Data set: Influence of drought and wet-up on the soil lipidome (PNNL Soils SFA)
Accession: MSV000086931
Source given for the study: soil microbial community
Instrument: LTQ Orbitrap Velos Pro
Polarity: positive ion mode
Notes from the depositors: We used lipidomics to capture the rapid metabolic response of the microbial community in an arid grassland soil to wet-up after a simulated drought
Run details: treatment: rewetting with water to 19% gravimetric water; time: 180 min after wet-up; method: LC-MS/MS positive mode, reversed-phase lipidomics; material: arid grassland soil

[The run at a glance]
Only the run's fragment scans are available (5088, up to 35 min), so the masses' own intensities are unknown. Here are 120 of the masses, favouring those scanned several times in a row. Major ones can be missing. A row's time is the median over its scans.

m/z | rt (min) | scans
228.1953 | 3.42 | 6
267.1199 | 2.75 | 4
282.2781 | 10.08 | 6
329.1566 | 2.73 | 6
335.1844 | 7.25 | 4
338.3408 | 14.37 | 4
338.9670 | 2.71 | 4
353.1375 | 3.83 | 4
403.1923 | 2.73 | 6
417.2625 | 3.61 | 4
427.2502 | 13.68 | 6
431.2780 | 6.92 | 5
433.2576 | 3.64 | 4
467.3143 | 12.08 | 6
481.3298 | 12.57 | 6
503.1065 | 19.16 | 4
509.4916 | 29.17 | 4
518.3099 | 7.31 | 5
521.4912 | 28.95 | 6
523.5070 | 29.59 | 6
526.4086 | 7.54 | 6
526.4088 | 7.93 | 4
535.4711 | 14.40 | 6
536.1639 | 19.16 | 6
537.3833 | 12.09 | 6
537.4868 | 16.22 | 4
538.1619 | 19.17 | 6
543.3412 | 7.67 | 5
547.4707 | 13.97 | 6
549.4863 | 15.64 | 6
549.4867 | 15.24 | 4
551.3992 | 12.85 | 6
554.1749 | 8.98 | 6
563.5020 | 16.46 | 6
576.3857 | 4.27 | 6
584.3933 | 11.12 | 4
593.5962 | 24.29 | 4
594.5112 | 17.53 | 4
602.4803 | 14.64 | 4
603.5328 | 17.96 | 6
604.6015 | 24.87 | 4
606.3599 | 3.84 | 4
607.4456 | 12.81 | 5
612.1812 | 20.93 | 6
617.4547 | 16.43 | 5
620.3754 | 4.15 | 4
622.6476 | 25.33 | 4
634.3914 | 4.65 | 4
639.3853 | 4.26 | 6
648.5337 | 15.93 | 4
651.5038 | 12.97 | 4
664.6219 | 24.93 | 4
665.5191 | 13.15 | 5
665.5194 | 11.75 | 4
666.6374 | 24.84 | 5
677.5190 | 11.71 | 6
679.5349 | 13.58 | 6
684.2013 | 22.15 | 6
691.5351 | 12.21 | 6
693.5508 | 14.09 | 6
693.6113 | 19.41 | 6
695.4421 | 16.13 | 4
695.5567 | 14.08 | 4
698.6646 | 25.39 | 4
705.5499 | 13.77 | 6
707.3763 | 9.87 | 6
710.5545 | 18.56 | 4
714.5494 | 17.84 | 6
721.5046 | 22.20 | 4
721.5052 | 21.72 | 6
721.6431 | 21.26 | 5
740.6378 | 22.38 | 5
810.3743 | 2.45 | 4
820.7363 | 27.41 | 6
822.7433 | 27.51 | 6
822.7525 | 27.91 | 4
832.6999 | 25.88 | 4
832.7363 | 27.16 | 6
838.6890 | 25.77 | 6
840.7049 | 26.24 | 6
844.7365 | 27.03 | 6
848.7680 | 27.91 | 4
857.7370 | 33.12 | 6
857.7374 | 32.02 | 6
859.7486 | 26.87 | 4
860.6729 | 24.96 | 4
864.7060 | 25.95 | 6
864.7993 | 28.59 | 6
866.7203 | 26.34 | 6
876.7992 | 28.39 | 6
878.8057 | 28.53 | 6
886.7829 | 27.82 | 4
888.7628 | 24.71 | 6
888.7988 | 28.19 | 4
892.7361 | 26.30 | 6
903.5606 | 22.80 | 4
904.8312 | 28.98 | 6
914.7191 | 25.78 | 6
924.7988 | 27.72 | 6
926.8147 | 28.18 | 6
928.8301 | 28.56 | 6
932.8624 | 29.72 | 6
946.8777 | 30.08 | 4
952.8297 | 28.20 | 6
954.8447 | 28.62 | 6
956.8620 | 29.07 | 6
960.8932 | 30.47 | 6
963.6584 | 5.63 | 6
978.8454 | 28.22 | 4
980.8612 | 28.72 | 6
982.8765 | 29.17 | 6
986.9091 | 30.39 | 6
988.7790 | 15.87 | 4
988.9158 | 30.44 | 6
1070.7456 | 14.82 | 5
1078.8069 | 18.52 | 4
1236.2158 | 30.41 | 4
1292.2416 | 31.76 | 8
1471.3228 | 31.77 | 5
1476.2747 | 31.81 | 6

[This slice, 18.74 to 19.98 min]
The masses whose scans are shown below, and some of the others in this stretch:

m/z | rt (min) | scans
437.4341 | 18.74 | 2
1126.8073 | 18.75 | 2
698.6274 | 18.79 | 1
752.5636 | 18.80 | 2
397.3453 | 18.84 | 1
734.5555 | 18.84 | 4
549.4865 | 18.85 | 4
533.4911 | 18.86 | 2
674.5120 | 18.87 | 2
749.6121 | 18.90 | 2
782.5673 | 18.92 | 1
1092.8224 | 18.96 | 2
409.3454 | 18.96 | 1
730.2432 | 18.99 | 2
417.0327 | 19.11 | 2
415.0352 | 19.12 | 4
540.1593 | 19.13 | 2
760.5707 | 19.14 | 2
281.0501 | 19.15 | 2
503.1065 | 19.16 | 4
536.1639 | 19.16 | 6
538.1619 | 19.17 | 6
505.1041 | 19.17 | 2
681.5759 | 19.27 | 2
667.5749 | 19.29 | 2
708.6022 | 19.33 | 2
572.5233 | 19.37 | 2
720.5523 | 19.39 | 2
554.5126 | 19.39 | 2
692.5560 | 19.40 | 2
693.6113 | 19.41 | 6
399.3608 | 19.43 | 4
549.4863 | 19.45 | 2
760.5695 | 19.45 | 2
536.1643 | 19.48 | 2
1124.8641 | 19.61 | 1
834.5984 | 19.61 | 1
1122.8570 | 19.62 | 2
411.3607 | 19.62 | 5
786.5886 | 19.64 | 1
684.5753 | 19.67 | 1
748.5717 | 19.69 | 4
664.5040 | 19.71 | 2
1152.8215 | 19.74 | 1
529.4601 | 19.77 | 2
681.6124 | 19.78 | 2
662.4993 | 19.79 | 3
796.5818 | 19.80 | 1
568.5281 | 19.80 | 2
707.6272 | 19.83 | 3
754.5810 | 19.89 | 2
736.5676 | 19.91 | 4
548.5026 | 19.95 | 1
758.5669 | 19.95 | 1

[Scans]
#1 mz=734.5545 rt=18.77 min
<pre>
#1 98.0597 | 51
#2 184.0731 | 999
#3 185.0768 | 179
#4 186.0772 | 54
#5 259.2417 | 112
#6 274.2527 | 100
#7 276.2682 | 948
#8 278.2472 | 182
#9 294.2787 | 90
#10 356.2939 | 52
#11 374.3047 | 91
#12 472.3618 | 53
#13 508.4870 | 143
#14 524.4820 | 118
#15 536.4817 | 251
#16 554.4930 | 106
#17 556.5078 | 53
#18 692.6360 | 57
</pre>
Precursor loses C6H12O6 to 554.4930. Low-mass fragments fit 98.0597 C5H8NO+.

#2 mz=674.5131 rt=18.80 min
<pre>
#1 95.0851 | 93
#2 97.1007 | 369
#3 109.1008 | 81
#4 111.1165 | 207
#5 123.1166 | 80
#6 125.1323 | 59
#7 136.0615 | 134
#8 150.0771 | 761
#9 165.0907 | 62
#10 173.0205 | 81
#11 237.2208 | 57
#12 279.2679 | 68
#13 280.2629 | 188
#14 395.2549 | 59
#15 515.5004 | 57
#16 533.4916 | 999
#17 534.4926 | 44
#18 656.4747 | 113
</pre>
Ion C37H73NO7P+, likely [M+H]+ of C37H72NO7P; structure open. (p = 0.80) Likely class: Glycerophospholipids.

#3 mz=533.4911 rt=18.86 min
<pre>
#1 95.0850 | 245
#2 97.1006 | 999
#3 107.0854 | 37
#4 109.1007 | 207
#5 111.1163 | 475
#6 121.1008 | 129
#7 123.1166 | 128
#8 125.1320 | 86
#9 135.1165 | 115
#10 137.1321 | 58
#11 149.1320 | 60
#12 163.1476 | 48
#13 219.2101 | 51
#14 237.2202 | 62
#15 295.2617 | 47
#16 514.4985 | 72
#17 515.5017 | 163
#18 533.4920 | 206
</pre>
Best ion formula, uncertain: C35H65O3+. (p = 0.71)

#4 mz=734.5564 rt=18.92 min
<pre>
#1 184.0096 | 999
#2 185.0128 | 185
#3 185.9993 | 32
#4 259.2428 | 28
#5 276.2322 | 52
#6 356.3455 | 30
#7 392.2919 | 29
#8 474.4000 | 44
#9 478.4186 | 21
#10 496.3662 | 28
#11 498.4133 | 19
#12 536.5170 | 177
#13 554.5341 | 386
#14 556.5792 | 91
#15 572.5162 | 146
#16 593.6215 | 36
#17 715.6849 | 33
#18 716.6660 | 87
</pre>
Best ion formula, uncertain: C43H76NO8+. This scan alone may not settle the call.

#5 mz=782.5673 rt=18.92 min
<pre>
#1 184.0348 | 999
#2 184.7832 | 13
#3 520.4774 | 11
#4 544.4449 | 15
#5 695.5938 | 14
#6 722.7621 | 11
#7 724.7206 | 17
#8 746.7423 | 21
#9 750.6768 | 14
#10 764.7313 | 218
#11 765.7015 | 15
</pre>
Best ion formula, uncertain: C44H81NO8P+. This scan alone may not settle the call.

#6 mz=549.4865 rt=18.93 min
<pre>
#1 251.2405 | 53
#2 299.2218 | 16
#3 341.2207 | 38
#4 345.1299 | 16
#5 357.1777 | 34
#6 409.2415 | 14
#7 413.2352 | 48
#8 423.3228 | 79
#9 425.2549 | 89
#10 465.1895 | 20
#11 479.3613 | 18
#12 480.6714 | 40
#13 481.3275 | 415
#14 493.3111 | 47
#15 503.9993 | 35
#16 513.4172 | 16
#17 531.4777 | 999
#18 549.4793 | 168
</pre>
Best ion formula, uncertain: C35H65O4+. (p = 0.65)

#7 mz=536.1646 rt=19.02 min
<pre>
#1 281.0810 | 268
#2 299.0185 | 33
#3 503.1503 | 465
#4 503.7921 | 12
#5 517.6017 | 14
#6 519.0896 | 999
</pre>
Likely siloxane background ion. This scan alone may not settle the call. (p = 0.93)

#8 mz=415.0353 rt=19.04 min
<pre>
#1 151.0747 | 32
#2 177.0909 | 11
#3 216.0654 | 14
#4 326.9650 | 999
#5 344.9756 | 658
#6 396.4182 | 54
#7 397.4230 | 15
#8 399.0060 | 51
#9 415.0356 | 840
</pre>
Likely inorganic or metal-containing ion. (p = 0.80)

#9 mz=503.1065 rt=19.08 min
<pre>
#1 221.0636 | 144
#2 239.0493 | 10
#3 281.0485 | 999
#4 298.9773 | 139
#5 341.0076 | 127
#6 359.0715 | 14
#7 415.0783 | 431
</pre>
Likely siloxane background ion. This scan alone may not settle the call. (p = 0.93)

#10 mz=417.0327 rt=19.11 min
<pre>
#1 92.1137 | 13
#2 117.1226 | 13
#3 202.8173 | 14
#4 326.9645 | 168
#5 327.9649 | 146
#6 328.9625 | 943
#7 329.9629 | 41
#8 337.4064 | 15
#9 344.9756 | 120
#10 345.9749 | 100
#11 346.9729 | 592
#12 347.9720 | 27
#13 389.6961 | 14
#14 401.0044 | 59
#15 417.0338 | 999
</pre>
Likely inorganic or metal-containing ion. (p = 0.80)

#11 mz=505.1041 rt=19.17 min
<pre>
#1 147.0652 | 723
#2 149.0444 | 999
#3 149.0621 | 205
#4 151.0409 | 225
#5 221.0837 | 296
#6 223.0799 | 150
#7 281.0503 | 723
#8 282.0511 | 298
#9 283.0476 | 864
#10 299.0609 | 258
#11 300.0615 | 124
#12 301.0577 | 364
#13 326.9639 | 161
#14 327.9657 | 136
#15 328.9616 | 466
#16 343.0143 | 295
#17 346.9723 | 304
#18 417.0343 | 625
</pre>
Low-mass fragments fit 149.0444 C5H9O5+, 147.0652 C6H11O4+.

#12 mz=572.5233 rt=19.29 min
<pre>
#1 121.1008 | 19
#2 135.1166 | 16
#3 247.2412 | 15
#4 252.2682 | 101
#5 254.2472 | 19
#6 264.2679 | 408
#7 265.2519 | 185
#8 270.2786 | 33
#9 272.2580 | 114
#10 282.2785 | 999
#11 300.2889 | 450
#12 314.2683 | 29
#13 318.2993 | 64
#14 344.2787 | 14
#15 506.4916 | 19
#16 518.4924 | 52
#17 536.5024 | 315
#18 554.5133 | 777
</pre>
A weak lead: Cer 34:0;O4, C34H69NO5, [M+H]+. (p = 0.56)

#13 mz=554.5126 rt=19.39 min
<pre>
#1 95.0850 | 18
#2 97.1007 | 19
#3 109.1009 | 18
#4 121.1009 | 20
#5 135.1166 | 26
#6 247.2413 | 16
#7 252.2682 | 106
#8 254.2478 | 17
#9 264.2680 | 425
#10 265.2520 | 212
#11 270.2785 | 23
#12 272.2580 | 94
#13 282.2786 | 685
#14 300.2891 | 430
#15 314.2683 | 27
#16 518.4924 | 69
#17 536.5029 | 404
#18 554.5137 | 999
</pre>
Comes out with scan 12, and together they fit one molecule, C34H69NO5, as [M+H]+ there and [M+H-H2O]+ here. That would make the ion C34H68NO4+.

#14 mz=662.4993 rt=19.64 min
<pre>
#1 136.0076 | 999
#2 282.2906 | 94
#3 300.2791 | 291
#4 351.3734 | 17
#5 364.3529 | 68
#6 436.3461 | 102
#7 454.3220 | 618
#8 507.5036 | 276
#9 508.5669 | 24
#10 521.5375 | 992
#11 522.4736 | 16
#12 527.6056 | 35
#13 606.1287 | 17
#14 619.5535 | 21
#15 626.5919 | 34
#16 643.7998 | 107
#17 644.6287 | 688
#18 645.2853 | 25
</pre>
Likely inorganic or metal-containing ion. This scan alone may not settle the call. (p = 0.78)

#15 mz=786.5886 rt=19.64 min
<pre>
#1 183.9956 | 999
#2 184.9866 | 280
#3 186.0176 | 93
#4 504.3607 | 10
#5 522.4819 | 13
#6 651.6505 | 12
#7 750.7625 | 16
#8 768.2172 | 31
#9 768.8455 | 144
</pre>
Best ion formula, uncertain: C44H83NO8P+. The selected precursor is its M+2 isotope peak.

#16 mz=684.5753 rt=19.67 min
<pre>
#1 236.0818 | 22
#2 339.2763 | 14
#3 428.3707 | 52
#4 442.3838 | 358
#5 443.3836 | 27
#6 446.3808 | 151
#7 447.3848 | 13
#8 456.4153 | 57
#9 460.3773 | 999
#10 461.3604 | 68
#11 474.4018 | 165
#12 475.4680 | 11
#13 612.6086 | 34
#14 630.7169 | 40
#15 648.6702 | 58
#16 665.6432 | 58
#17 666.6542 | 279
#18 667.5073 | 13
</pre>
The ion is C40H78NO7+. This scan alone may not settle the call.

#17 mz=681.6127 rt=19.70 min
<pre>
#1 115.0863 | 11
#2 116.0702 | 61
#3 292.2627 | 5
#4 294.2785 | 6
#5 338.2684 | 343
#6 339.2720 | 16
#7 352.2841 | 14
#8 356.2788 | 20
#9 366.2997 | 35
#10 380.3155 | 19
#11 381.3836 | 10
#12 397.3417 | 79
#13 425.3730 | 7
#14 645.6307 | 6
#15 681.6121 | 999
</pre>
Best ion formula, uncertain: C41H81N2O5+. (p = 0.53).
Possible structures for C41H80N2O5 [M+H]+ (probability):
CCCCCCCCCCCCCCCCCC(=O)OC(CCCCCCCCC)CCCCCCCC(=O)NC(CCCN)C(=O)O (0.24)
CCCCCCCCCCCCCCCCCC(=O)OC(CCCCCCCCCCCCCCC)CC(=O)NC(CCCN)C(=O)O (0.11)
5-amino-2-(9-hexadecanoyloxyicosanoylamino)pentanoic acid, CCCCCCCCCCCCCCCC(=O)OC(CCCCCCCCCCC)CCCCCCCC(=O)NC(CCCN)C(=O)O (0.06)
other (0.59)

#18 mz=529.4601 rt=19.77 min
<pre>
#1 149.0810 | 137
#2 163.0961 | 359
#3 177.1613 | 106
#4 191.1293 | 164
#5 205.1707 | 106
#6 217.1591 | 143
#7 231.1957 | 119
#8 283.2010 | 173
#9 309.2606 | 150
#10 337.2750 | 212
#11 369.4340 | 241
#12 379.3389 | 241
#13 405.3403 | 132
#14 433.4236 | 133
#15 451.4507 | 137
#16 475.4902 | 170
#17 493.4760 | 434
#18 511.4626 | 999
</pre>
The ion is C35H61O3+. This scan alone may not settle the call. Much of the strong signal is not assigned to this ion.

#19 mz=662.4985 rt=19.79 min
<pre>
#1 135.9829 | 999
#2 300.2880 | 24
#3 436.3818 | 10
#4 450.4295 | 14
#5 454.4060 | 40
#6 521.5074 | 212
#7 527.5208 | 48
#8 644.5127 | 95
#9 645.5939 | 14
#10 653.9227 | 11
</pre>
Likely inorganic or metal-containing ion. (p = 0.65)

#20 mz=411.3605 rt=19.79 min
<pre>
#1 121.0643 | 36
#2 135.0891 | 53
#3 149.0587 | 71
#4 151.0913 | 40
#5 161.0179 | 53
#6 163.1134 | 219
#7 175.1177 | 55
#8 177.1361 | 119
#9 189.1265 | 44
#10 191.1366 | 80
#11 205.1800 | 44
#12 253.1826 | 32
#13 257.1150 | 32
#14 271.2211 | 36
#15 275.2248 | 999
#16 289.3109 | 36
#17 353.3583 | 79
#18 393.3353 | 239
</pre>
The ion is C29H47O+. This scan alone may not settle the call. Much of the strong signal is not assigned to this ion.

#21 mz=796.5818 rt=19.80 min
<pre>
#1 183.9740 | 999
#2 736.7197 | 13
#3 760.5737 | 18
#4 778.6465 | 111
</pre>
Best ion formula, uncertain: C45H83NO8P+. Much of the strong signal is not assigned to this ion.

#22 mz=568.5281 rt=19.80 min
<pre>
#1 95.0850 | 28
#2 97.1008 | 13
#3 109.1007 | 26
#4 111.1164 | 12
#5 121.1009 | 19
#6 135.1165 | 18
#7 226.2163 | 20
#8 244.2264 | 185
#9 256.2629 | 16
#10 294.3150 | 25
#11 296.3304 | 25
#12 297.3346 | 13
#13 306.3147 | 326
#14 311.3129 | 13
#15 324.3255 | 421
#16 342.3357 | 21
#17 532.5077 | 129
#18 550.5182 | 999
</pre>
A weak lead: Cer 35:1;O3, C35H69NO4, [M+H]+. (p = 0.56)

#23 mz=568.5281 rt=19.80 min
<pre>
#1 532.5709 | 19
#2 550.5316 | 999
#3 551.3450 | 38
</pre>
The ion is C35H70NO4+. This scan alone may not settle the call. Much of the strong signal is not assigned to this ion.

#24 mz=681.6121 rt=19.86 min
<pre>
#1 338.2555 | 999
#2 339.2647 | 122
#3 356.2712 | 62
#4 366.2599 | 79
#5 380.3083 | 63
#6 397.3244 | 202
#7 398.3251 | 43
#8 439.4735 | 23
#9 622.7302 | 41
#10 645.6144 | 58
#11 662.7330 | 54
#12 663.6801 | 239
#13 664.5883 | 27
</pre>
Formula candidates: C41H81N2O5+ 0.54.

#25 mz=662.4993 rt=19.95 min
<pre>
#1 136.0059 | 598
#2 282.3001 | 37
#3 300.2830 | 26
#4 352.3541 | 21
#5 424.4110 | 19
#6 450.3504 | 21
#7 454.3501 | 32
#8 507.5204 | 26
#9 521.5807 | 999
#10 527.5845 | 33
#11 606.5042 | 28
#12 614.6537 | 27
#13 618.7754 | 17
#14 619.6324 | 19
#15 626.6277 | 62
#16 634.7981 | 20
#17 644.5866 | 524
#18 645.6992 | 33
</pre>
Likely inorganic or metal-containing ion. This scan alone may not settle the call. (p = 0.78)

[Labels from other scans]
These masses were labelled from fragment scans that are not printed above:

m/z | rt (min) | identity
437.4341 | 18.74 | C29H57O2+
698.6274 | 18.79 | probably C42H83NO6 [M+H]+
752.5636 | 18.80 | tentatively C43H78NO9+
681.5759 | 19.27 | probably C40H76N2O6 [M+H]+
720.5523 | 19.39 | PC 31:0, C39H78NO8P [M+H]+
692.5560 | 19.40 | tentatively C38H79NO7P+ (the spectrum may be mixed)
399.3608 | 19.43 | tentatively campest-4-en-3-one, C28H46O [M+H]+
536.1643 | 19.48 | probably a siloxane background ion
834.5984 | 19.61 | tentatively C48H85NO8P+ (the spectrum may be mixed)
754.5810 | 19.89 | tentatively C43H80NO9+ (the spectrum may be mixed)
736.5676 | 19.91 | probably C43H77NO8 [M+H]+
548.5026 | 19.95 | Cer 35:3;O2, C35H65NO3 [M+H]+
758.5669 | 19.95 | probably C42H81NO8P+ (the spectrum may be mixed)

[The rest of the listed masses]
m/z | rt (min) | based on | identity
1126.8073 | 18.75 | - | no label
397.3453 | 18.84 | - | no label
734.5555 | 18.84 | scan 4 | tentatively C43H76NO8+
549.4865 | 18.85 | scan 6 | tentatively C35H65O4+
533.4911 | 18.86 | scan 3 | tentatively C35H65O3+
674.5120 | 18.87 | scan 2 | probably C37H72NO7P [M+H]+
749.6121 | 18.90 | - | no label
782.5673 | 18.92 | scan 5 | tentatively C44H81NO8P+
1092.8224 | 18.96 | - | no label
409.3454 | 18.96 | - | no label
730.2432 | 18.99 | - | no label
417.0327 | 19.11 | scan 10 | probably an inorganic or metal-containing ion
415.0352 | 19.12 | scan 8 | probably an inorganic or metal-containing ion
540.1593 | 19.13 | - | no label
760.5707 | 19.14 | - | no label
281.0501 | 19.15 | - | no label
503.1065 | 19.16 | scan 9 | probably a siloxane background ion
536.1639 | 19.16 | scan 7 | probably a siloxane background ion
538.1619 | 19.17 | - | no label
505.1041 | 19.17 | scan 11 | no label
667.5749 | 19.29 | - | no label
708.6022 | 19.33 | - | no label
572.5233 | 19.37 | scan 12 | tentatively Cer 34:0;O4, C34H69NO5 [M+H]+
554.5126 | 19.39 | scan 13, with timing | probably [M+H-H2O]+ of the molecule that gives 572.5233 (tentatively Cer 34:0;O4)
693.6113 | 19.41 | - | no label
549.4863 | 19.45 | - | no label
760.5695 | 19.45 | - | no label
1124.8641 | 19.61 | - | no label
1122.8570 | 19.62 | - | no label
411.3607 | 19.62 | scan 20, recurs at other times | probably C29H47O+ (the spectrum may be mixed) (perhaps background, or a peak's tail)
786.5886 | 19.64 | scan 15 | perhaps an isotope peak of C44H83NO8P+
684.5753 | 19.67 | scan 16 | probably C40H78NO7+
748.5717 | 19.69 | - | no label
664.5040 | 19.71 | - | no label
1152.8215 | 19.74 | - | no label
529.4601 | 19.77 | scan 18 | probably C35H61O3+ (the spectrum may be mixed)
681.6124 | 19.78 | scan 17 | tentatively C41H81N2O5+
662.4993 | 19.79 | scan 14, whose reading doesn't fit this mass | no label
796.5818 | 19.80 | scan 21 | tentatively C45H83NO8P+ (the spectrum may be mixed)
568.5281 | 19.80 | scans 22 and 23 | tentatively Cer 35:1;O3, C35H69NO4 [M+H]+
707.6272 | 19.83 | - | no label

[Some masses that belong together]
- At 19.37 min, 2 masses probably come from one molecule, tentatively Cer 34:0;O4 (C34H69NO5): 572.5233 [M+H]+ and 554.5126 [M+H-H2O]+.